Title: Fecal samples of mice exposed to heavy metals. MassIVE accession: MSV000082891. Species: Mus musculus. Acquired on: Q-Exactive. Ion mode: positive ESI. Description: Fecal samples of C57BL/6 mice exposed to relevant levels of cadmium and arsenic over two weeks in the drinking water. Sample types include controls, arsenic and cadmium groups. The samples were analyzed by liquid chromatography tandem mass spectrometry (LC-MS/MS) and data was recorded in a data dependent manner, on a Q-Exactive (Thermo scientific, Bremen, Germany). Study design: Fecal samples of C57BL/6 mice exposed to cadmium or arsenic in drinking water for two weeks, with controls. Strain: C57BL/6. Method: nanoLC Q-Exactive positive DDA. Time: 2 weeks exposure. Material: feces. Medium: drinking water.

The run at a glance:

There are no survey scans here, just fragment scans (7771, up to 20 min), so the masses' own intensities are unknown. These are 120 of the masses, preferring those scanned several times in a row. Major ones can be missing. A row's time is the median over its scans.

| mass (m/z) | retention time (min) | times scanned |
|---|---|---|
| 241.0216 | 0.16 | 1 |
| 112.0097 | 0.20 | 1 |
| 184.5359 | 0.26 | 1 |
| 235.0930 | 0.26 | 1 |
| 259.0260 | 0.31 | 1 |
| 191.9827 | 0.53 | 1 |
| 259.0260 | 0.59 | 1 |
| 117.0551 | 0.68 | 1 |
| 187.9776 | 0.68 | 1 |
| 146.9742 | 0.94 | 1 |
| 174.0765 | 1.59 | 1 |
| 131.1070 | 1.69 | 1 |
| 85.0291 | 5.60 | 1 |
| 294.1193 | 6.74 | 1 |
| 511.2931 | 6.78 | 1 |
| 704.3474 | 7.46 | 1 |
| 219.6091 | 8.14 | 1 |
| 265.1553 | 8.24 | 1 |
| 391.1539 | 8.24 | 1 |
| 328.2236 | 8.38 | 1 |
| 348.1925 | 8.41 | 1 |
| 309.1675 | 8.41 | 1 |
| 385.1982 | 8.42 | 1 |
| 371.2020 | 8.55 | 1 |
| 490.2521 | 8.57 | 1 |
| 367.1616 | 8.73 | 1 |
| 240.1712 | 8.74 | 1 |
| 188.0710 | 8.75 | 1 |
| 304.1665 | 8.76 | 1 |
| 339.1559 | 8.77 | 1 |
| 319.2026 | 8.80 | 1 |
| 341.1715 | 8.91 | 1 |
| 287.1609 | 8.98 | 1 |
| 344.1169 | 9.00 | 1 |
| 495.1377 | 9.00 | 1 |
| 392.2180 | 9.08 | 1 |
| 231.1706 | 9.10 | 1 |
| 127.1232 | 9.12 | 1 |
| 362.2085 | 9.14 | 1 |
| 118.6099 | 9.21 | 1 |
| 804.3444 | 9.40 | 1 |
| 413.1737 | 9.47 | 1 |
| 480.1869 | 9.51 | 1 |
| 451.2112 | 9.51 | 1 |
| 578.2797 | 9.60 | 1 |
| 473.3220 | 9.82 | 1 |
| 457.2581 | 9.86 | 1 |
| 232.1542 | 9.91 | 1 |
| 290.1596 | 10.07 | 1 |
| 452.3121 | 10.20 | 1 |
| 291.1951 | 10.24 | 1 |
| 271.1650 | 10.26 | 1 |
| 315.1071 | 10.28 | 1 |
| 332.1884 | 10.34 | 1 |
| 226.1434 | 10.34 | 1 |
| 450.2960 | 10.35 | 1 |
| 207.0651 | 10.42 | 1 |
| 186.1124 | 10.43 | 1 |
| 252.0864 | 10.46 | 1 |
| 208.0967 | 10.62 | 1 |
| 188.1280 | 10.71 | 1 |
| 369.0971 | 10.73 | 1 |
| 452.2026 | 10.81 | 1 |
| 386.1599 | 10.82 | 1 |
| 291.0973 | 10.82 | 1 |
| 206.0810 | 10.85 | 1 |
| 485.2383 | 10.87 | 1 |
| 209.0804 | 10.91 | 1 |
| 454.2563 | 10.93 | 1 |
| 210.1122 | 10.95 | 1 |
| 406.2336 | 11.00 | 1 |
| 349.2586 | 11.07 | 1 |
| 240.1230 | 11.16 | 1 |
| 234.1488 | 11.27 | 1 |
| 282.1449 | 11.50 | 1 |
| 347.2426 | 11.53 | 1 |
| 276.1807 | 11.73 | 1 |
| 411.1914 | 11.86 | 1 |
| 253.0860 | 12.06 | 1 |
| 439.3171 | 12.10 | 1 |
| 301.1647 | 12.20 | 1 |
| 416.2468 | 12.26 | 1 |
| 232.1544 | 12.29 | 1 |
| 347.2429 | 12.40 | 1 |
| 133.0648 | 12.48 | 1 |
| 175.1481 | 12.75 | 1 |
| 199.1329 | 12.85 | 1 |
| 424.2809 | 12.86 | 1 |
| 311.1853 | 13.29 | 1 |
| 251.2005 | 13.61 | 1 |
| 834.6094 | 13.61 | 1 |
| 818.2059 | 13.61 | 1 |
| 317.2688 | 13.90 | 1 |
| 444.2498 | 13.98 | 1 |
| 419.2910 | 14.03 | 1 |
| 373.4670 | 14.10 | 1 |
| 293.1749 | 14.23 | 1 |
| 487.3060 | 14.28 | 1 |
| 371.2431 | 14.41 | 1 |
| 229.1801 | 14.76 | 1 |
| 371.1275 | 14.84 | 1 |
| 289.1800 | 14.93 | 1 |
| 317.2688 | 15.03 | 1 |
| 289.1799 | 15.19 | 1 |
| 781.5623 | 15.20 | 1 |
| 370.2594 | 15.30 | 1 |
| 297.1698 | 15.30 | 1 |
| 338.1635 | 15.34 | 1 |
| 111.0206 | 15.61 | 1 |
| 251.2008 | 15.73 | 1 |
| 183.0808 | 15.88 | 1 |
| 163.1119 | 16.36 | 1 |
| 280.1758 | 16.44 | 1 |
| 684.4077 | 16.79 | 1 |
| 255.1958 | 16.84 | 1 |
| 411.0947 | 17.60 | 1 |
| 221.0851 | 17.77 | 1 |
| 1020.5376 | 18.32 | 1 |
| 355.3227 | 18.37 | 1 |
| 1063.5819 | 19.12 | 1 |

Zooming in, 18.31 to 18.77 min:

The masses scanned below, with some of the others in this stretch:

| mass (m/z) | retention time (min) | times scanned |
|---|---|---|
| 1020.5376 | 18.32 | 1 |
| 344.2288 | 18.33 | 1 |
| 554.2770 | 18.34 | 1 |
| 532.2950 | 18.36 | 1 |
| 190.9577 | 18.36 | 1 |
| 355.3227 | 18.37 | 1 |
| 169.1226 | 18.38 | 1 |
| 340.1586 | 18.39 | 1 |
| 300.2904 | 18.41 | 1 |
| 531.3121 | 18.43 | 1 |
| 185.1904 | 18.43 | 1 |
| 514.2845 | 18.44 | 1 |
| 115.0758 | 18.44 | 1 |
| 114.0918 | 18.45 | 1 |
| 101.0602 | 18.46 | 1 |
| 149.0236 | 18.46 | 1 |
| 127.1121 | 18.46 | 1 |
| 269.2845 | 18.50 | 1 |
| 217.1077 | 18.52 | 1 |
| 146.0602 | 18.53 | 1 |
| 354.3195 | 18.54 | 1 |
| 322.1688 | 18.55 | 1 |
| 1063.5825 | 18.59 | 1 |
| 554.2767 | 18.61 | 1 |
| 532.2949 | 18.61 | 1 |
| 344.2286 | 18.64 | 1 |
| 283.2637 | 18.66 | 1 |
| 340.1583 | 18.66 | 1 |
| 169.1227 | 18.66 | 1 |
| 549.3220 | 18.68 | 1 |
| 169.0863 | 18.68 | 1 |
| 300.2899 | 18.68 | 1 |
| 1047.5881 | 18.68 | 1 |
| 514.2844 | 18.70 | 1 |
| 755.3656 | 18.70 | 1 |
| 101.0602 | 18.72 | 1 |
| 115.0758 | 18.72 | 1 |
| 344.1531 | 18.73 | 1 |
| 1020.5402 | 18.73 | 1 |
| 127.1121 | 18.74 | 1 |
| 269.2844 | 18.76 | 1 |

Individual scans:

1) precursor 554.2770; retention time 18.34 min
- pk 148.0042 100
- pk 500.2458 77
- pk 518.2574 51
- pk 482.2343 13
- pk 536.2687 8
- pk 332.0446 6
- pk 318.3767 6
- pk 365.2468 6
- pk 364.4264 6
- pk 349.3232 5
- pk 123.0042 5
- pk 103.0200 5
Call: C26H45NNaO8S+; most likely C26H45NO8S as [M+Na]+. No structure assigned. Class: Steroids and steroid derivatives.
Candidates for C26H45NO8S [M+Na]+, with the chance of each:
  CC(CC(O)C(=O)NCCS(=O)(=O)O)C1CCC2C3C(O)CC4CC(O)CCC4(C)C3CC(O)C12C, p=0.11
  CC(CCC(=O)NCCS(=O)(=O)O)C1CCC2(O)C3C(O)CC4CC(O)CC(O)C4(C)C3CCC12C, p=0.04
  other, p=0.85

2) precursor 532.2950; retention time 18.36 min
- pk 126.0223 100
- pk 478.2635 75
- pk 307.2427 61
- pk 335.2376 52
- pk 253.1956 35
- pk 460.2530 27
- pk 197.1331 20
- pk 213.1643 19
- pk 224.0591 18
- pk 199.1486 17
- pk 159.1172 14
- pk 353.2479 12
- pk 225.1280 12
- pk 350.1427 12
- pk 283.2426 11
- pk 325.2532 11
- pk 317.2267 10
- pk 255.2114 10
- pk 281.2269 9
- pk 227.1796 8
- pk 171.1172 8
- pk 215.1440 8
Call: Peaks explained: 478.2635 C26H40NO5S+, 335.2376 C24H31O+, 307.2427 C23H31+, 126.0223 C2H8NO3S+. C26H46NO8S+; most likely C26H45NO8S as [M+H]+. No structure assigned. Class: Steroids and steroid derivatives.
Candidates for C26H45NO8S [M+H]+, with the chance of each:
  CC(CC(O)C(=O)NCCS(=O)(=O)O)C1CCC2C3C(O)CC4CC(O)CCC4(C)C3CC(O)C12C, p=0.45
  CC(CC(O)C(=O)NCCS(=O)(=O)O)C1CC(O)C2C3C(O)CC4CC(O)CCC4(C)C3CCC12C, p=0.07
  other, p=0.48

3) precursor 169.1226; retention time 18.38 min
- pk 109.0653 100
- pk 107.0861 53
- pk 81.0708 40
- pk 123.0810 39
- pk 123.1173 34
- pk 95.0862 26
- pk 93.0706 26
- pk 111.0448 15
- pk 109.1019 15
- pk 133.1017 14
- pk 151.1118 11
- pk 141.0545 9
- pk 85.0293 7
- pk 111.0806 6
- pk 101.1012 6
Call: Assigned product ions: 123.0810 C8H11O+, 109.0653 C7H9O+, 107.0861 C8H11+, 81.0708 C6H9+. C10H17O2+; most likely C10H16O2 as [M+H]+. No structure assigned.
Candidates for C10H16O2 [M+H]+, with the chance of each:
  diosphenol, CC1=C(O)C(=O)C(C(C)C)CC1, p=0.11
  Geranic acid, CC(C)=CCCC(C)=CC(=O)O, p=0.05
  Massoia lactone, CCCCCC1CC=CC(=O)O1, p=0.04
  other, p=0.80

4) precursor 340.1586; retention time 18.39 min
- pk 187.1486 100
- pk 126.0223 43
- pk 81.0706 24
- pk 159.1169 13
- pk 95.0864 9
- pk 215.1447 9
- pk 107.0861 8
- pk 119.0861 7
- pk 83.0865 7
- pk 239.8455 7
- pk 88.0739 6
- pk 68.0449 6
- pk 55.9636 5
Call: Peaks explained: 215.1447 C15H19O+, 187.1486 C14H19+, 159.1169 C12H15+, 126.0223 C2H8NO3S+, 95.0864 C7H11+, 81.0706 C6H9+. Ion formula C17H26NO4S+; adduct and structure open.

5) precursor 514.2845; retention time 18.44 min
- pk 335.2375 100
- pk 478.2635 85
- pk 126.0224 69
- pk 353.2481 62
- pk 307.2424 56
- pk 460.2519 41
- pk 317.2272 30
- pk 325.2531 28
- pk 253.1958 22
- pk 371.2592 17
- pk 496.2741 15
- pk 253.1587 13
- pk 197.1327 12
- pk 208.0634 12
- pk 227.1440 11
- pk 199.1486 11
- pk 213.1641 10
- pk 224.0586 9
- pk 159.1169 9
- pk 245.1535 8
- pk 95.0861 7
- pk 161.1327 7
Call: Peaks explained: 478.2635 C26H40NO5S+, 335.2375 C24H31O+, 126.0224 C2H8NO3S+. C26H44NO7S+; most likely C26H43NO7S as [M+H]+. No structure assigned. Class: Steroids and steroid derivatives.
Candidates for C26H43NO7S [M+H]+, with the chance of each:
  CC(=CCC(=O)NCCS(=O)(=O)O)C1CCC2C3C(O)C(O)C4CC(O)CCC4(C)C3CCC12C (in silico), p=0.17
  CC(=CCC(=O)NCCS(=O)(=O)O)C1CCC2C3C(O)CC4CC(O)CCC4(C)C3CC(O)C12C (in silico), p=0.04
  other, p=0.79

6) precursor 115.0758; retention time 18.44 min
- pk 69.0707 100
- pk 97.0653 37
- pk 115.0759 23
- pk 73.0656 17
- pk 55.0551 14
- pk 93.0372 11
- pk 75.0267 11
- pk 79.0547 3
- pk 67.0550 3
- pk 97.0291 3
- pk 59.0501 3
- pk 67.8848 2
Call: Assigned ions: 97.0653 C6H9O+, 73.0656 C4H9O+, 69.0707 C5H9+, 55.0551 C4H7+. C6H11O2+; most likely C6H10O2 as [M+H]+. No structure assigned.
Candidates for C6H10O2 [M+H]+, with the chance of each:
  hex-4-enoic acid, CC=CCCC(=O)O, p=0.07
  4-methyl-4-pentenoic acid, C=C(C)CCC(=O)O, p=0.05
  Hexane-2,5-dione, CC(=O)CCC(C)=O, p=0.05
  other, p=0.83

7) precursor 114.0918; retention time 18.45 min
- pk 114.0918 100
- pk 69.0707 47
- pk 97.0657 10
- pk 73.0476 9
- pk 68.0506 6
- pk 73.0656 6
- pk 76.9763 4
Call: Fragment formulas: 97.0657 C6H9O+, 73.0656 C4H9O+, 69.0707 C5H9+, 68.0506 C4H6N+. Ion formula C6H12NO+; adduct and structure open.
Candidates for C6H11NO [M+H]+, with the chance of each:
  cyclopentanecarboxamide, NC(=O)C1CCCC1, p=0.13
  3-methylpent-3-enamide, CC=C(C)CC(N)=O, p=0.04
  (3-methyl-2,3-dihydrofuran-5-yl)methanamine, CC1C=C(CN)OC1, p=0.03
  other, p=0.80

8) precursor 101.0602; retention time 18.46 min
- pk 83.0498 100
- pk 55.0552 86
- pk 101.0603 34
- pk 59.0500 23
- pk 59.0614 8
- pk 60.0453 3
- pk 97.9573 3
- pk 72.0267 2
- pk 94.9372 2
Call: Peaks explained: 83.0498 C5H7O+, 59.0500 C3H7O+, 55.0552 C4H7+. Ion formula C5H9O2+; adduct and structure open. Class: Lactones.

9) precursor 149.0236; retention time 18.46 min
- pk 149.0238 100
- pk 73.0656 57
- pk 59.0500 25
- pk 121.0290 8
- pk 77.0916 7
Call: Best ion formula, uncertain: C8H5O3+.

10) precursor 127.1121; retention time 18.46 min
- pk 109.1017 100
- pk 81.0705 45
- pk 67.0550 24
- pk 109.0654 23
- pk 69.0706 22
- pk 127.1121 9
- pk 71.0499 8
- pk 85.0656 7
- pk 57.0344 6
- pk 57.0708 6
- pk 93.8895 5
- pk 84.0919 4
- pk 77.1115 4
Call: Fragment formulas: 109.1017 C8H13+, 81.0705 C6H9+, 69.0706 C5H9+, 67.0550 C5H7+. C8H15O+; most likely C8H14O as [M+H]+. No structure assigned.

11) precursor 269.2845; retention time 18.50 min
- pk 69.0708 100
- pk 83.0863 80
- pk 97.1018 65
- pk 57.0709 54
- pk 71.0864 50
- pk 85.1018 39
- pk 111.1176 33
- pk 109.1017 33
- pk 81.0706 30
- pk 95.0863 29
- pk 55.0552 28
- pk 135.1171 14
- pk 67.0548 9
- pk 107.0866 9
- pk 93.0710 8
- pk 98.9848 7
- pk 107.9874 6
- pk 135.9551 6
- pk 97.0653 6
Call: Fragment formulas: 97.1018 C7H13+, 83.0863 C6H11+, 69.0708 C5H9+. Tentatively the lipid FOH 18:1 (C18H36O, [M+H]+).

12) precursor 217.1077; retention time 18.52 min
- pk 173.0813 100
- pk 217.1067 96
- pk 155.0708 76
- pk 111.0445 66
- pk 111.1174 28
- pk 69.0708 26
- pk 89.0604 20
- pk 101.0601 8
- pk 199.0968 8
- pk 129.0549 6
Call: Fragment formulas: 173.0813 C8H13O4+, 155.0708 C8H11O3+. C10H17O5+; most likely C10H16O5 as [M+H]+. No structure assigned.
Candidates, with the chance of each:
  Lactone G (AA-DEG), O=C1CCCCC(=O)OCCOCCO1 as [M+H]+, p=0.32
  bis(2-hydroxyethyl) hexanedioate, O=C(CCCCC(=O)OCCO)OCCO as [M+H-H2O]+, p=0.08
  other, p=0.60

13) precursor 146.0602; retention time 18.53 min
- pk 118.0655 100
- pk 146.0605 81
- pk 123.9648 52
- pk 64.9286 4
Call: Ion formula C9H8NO+; adduct and structure open.

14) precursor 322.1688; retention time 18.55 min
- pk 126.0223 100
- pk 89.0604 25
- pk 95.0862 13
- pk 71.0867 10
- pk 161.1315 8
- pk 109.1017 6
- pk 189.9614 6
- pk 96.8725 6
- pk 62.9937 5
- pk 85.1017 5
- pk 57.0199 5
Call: Peaks explained: 126.0223 C2H8NO3S+, 109.1017 C8H13+, 95.0862 C7H11+, 89.0604 C4H9O2+, 85.1017 C6H13+, 71.0867 C5H11+. C14H28NO5S+; most likely C14H27NO5S as [M+H]+. No structure assigned. Class: Fatty Acyls.

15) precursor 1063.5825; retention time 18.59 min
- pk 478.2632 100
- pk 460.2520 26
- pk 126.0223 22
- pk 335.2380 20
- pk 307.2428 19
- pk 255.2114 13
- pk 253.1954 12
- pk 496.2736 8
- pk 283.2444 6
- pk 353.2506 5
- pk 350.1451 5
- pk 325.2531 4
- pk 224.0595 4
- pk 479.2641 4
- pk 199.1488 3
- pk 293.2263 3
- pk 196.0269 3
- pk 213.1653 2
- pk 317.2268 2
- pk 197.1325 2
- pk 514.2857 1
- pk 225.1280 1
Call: Fragment formulas: 283.2444 C21H31+, 255.2114 C19H27+, 253.1954 C19H25+, 126.0223 C2H8NO3S+. Best ion formula, uncertain: C52H91N2O16S2+. Class: Steroids and steroid derivatives.

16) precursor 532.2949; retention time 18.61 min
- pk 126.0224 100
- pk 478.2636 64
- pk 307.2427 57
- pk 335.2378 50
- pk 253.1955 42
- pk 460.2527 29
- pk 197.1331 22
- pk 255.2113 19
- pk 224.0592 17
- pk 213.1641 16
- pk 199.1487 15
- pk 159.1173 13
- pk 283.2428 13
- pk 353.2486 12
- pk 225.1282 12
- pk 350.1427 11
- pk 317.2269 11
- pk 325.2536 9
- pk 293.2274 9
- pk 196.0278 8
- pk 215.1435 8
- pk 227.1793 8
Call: Assigned ions: 478.2636 C26H40NO5S+, 460.2527 C26H38NO4S+, 335.2378 C24H31O+, 307.2427 C23H31+, 253.1955 C19H25+, 126.0224 C2H8NO3S+. C26H46NO8S+; most likely C26H45NO8S as [M+H]+. No structure assigned. Class: Steroids and steroid derivatives.
Candidates for C26H45NO8S [M+H]+, with the chance of each:
  CC(CC(O)C(=O)NCCS(=O)(=O)O)C1CCC2C3C(O)CC4CC(O)CCC4(C)C3CC(O)C12C, p=0.45
  CC(CC(O)C(=O)NCCS(=O)(=O)O)C1CC(O)C2C3C(O)CC4CC(O)CCC4(C)C3CCC12C, p=0.07
  other, p=0.48

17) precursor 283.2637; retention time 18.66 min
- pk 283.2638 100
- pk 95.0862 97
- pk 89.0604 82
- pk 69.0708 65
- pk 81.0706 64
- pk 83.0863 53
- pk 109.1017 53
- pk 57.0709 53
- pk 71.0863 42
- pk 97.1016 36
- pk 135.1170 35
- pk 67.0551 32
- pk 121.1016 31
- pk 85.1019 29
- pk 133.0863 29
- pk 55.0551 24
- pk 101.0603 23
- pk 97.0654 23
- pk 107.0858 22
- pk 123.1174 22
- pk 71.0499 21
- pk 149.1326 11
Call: Peaks explained: 95.0862 C7H11+, 81.0706 C6H9+, 69.0708 C5H9+. Ion formula C18H35O2+; adduct and structure open.

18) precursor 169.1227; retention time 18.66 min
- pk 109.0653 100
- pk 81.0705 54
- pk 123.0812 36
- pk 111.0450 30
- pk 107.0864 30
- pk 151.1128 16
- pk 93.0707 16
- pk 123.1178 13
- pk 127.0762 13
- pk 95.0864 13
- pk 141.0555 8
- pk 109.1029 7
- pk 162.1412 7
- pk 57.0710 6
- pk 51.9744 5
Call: Assigned product ions: 123.0812 C8H11O+, 109.0653 C7H9O+, 81.0705 C6H9+. Ion formula C10H17O2+; adduct and structure open.

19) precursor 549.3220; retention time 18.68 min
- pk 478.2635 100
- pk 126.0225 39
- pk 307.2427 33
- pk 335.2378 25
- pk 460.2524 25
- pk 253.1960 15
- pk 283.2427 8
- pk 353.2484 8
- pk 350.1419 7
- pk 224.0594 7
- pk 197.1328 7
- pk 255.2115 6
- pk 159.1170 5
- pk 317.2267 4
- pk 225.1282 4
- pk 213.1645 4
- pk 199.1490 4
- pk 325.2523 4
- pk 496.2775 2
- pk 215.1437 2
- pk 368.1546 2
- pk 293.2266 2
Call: Assigned ions: 478.2635 C26H40NO5S+, 126.0225 C2H8NO3S+. C26H49N2O8S+; most likely C26H45NO8S as [M+NH4]+. No structure assigned. Class: Steroids and steroid derivatives.
Candidates for C26H45NO8S [M+NH4]+, with the chance of each:
  CC(CC(O)C(=O)NCCS(=O)(=O)O)C1CCC2C3C(O)CC4CC(O)CCC4(C)C3CC(O)C12C, p=0.27
  CC(CC(O)C(=O)NCCS(=O)(=O)O)C1CC(O)C2C3C(O)CC4CC(O)CCC4(C)C3CCC12C, p=0.06
  other, p=0.67

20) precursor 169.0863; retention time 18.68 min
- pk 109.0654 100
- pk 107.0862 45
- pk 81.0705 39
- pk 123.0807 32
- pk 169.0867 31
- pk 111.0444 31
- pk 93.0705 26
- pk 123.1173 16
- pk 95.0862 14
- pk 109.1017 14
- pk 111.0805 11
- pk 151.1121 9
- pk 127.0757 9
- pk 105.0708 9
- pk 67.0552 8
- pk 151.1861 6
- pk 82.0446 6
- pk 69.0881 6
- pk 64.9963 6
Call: Fragments: 123.0807 C8H11O+, 109.0654 C7H9O+, 107.0862 C8H11+, 81.0705 C6H9+. C9H13O3+; most likely C9H12O3 as [M+H]+. No structure assigned.

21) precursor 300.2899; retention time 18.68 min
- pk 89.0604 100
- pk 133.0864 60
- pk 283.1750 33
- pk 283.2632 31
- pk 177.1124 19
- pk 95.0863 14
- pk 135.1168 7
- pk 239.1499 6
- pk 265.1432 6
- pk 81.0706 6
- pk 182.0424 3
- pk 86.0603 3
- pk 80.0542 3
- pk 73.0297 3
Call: Assigned ions: 283.2632 C18H35O2+, 135.1168 C10H15+, 95.0863 C7H11+, 81.0706 C6H9+. Ion formula C18H38NO2+; adduct and structure open.

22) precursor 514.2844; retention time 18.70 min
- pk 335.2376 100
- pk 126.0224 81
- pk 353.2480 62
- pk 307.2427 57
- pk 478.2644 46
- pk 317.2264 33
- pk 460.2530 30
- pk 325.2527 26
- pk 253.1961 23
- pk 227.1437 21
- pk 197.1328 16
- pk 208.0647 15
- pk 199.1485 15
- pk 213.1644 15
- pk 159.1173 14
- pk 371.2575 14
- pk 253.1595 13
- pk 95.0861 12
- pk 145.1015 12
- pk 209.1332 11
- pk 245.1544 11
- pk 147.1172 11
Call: Peaks explained: 353.2480 C24H33O2+, 335.2376 C24H31O+, 126.0224 C2H8NO3S+. [M+H]+ of C26H43NO7S; best candidate, uncertain: 7-oxo-taurodeoxycholate, CC(CCC(=O)NCCS(=O)(=O)O)C1CCC2C3C(=O)CC4CC(O)CCC4(C)C3CC(O)C12C. Class: Steroids and steroid derivatives.
Candidates for C26H43NO7S [M+H]+, with the chance of each:
  7-oxo-taurodeoxycholate, CC(CCC(=O)NCCS(=O)(=O)O)C1CCC2C3C(=O)CC4CC(O)CCC4(C)C3CC(O)C12C, p=0.52
  other, p=0.48

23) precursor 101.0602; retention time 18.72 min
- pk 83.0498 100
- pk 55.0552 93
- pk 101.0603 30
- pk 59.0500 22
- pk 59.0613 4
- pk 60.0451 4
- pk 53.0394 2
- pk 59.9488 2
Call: Assigned product ions: 83.0498 C5H7O+, 59.0500 C3H7O+, 55.0552 C4H7+. Ion formula C5H9O2+; adduct and structure open. Class: Lactones.

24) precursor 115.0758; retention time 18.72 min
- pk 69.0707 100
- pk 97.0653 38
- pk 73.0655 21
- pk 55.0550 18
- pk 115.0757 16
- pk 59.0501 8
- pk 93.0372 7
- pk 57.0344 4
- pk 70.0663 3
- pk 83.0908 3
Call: Fragment formulas: 97.0653 C6H9O+, 69.0707 C5H9+. C6H11O2+; most likely C6H10O2 as [M+H]+. No structure assigned. Class: Lactones.

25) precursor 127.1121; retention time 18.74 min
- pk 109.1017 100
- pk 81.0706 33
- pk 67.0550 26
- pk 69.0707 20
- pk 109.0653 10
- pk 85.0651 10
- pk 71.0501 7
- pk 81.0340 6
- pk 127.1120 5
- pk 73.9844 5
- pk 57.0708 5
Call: C8H15O+; most likely C8H14O as [M+H]+. No structure assigned.

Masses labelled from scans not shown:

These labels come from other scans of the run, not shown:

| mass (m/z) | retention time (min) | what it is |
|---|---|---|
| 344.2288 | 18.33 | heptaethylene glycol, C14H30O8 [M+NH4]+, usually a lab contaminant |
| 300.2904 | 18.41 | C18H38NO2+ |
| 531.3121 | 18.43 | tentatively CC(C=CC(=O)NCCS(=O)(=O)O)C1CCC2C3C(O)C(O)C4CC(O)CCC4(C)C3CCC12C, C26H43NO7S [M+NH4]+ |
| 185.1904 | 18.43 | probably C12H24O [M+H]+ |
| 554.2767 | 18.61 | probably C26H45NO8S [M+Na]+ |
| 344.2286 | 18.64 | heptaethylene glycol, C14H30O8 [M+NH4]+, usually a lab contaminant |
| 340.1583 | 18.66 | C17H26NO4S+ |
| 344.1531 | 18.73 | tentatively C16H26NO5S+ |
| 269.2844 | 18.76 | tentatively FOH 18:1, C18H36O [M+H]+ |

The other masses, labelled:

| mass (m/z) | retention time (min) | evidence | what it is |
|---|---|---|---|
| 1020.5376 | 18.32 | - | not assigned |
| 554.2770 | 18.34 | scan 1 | probably C26H45NO8S [M+Na]+ |
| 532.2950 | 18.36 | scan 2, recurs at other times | probably C26H45NO8S [M+H]+ (perhaps background, or a peak's tail) |
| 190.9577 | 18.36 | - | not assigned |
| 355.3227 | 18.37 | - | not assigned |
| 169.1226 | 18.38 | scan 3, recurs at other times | probably C10H16O2 [M+H]+ (perhaps background, or a peak's tail) |
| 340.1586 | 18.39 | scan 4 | C17H26NO4S+ |
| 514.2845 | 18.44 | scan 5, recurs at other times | probably C26H43NO7S [M+H]+ (perhaps background, or a peak's tail) |
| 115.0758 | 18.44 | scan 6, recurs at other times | probably C6H10O2 [M+H]+ (perhaps background, or a peak's tail) |
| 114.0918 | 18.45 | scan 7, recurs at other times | C6H12NO+ (perhaps background, or a peak's tail) |
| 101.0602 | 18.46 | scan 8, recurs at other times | C5H9O2+ (perhaps background, or a peak's tail) |
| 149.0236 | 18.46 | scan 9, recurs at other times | tentatively C8H5O3+ (perhaps background, or a peak's tail) |
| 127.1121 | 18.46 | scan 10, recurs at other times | probably C8H14O [M+H]+ (perhaps background, or a peak's tail) |
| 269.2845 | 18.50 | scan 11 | tentatively FOH 18:1, C18H36O [M+H]+ |
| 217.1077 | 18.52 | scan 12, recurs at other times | probably C10H16O5 [M+H]+ (perhaps background, or a peak's tail) |
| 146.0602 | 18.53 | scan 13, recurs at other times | C9H8NO+ (perhaps background, or a peak's tail) |
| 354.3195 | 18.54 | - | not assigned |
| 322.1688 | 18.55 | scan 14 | probably C14H27NO5S [M+H]+ |
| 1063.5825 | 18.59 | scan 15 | tentatively C52H91N2O16S2+ |
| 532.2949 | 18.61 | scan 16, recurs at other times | probably C26H45NO8S [M+H]+ (perhaps background, or a peak's tail) |
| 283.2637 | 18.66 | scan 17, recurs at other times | C18H35O2+ (perhaps background, or a peak's tail) |
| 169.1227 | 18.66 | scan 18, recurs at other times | C10H17O2+ (perhaps background, or a peak's tail) |
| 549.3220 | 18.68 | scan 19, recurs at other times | probably C26H45NO8S [M+NH4]+ (perhaps background, or a peak's tail) |
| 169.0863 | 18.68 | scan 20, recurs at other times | probably C9H12O3 [M+H]+ (perhaps background, or a peak's tail) |
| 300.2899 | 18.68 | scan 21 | C18H38NO2+ |
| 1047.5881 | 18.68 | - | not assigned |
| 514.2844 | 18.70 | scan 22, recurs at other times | tentatively 7-oxo-taurodeoxycholate, C26H43NO7S [M+H]+ (perhaps background, or a peak's tail) |
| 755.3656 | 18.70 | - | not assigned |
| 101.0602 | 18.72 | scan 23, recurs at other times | C5H9O2+ (perhaps background, or a peak's tail) |
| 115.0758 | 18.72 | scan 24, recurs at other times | probably C6H10O2 [M+H]+ (perhaps background, or a peak's tail) |
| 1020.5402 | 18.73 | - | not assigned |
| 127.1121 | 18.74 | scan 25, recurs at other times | probably C8H14O [M+H]+ (perhaps background, or a peak's tail) |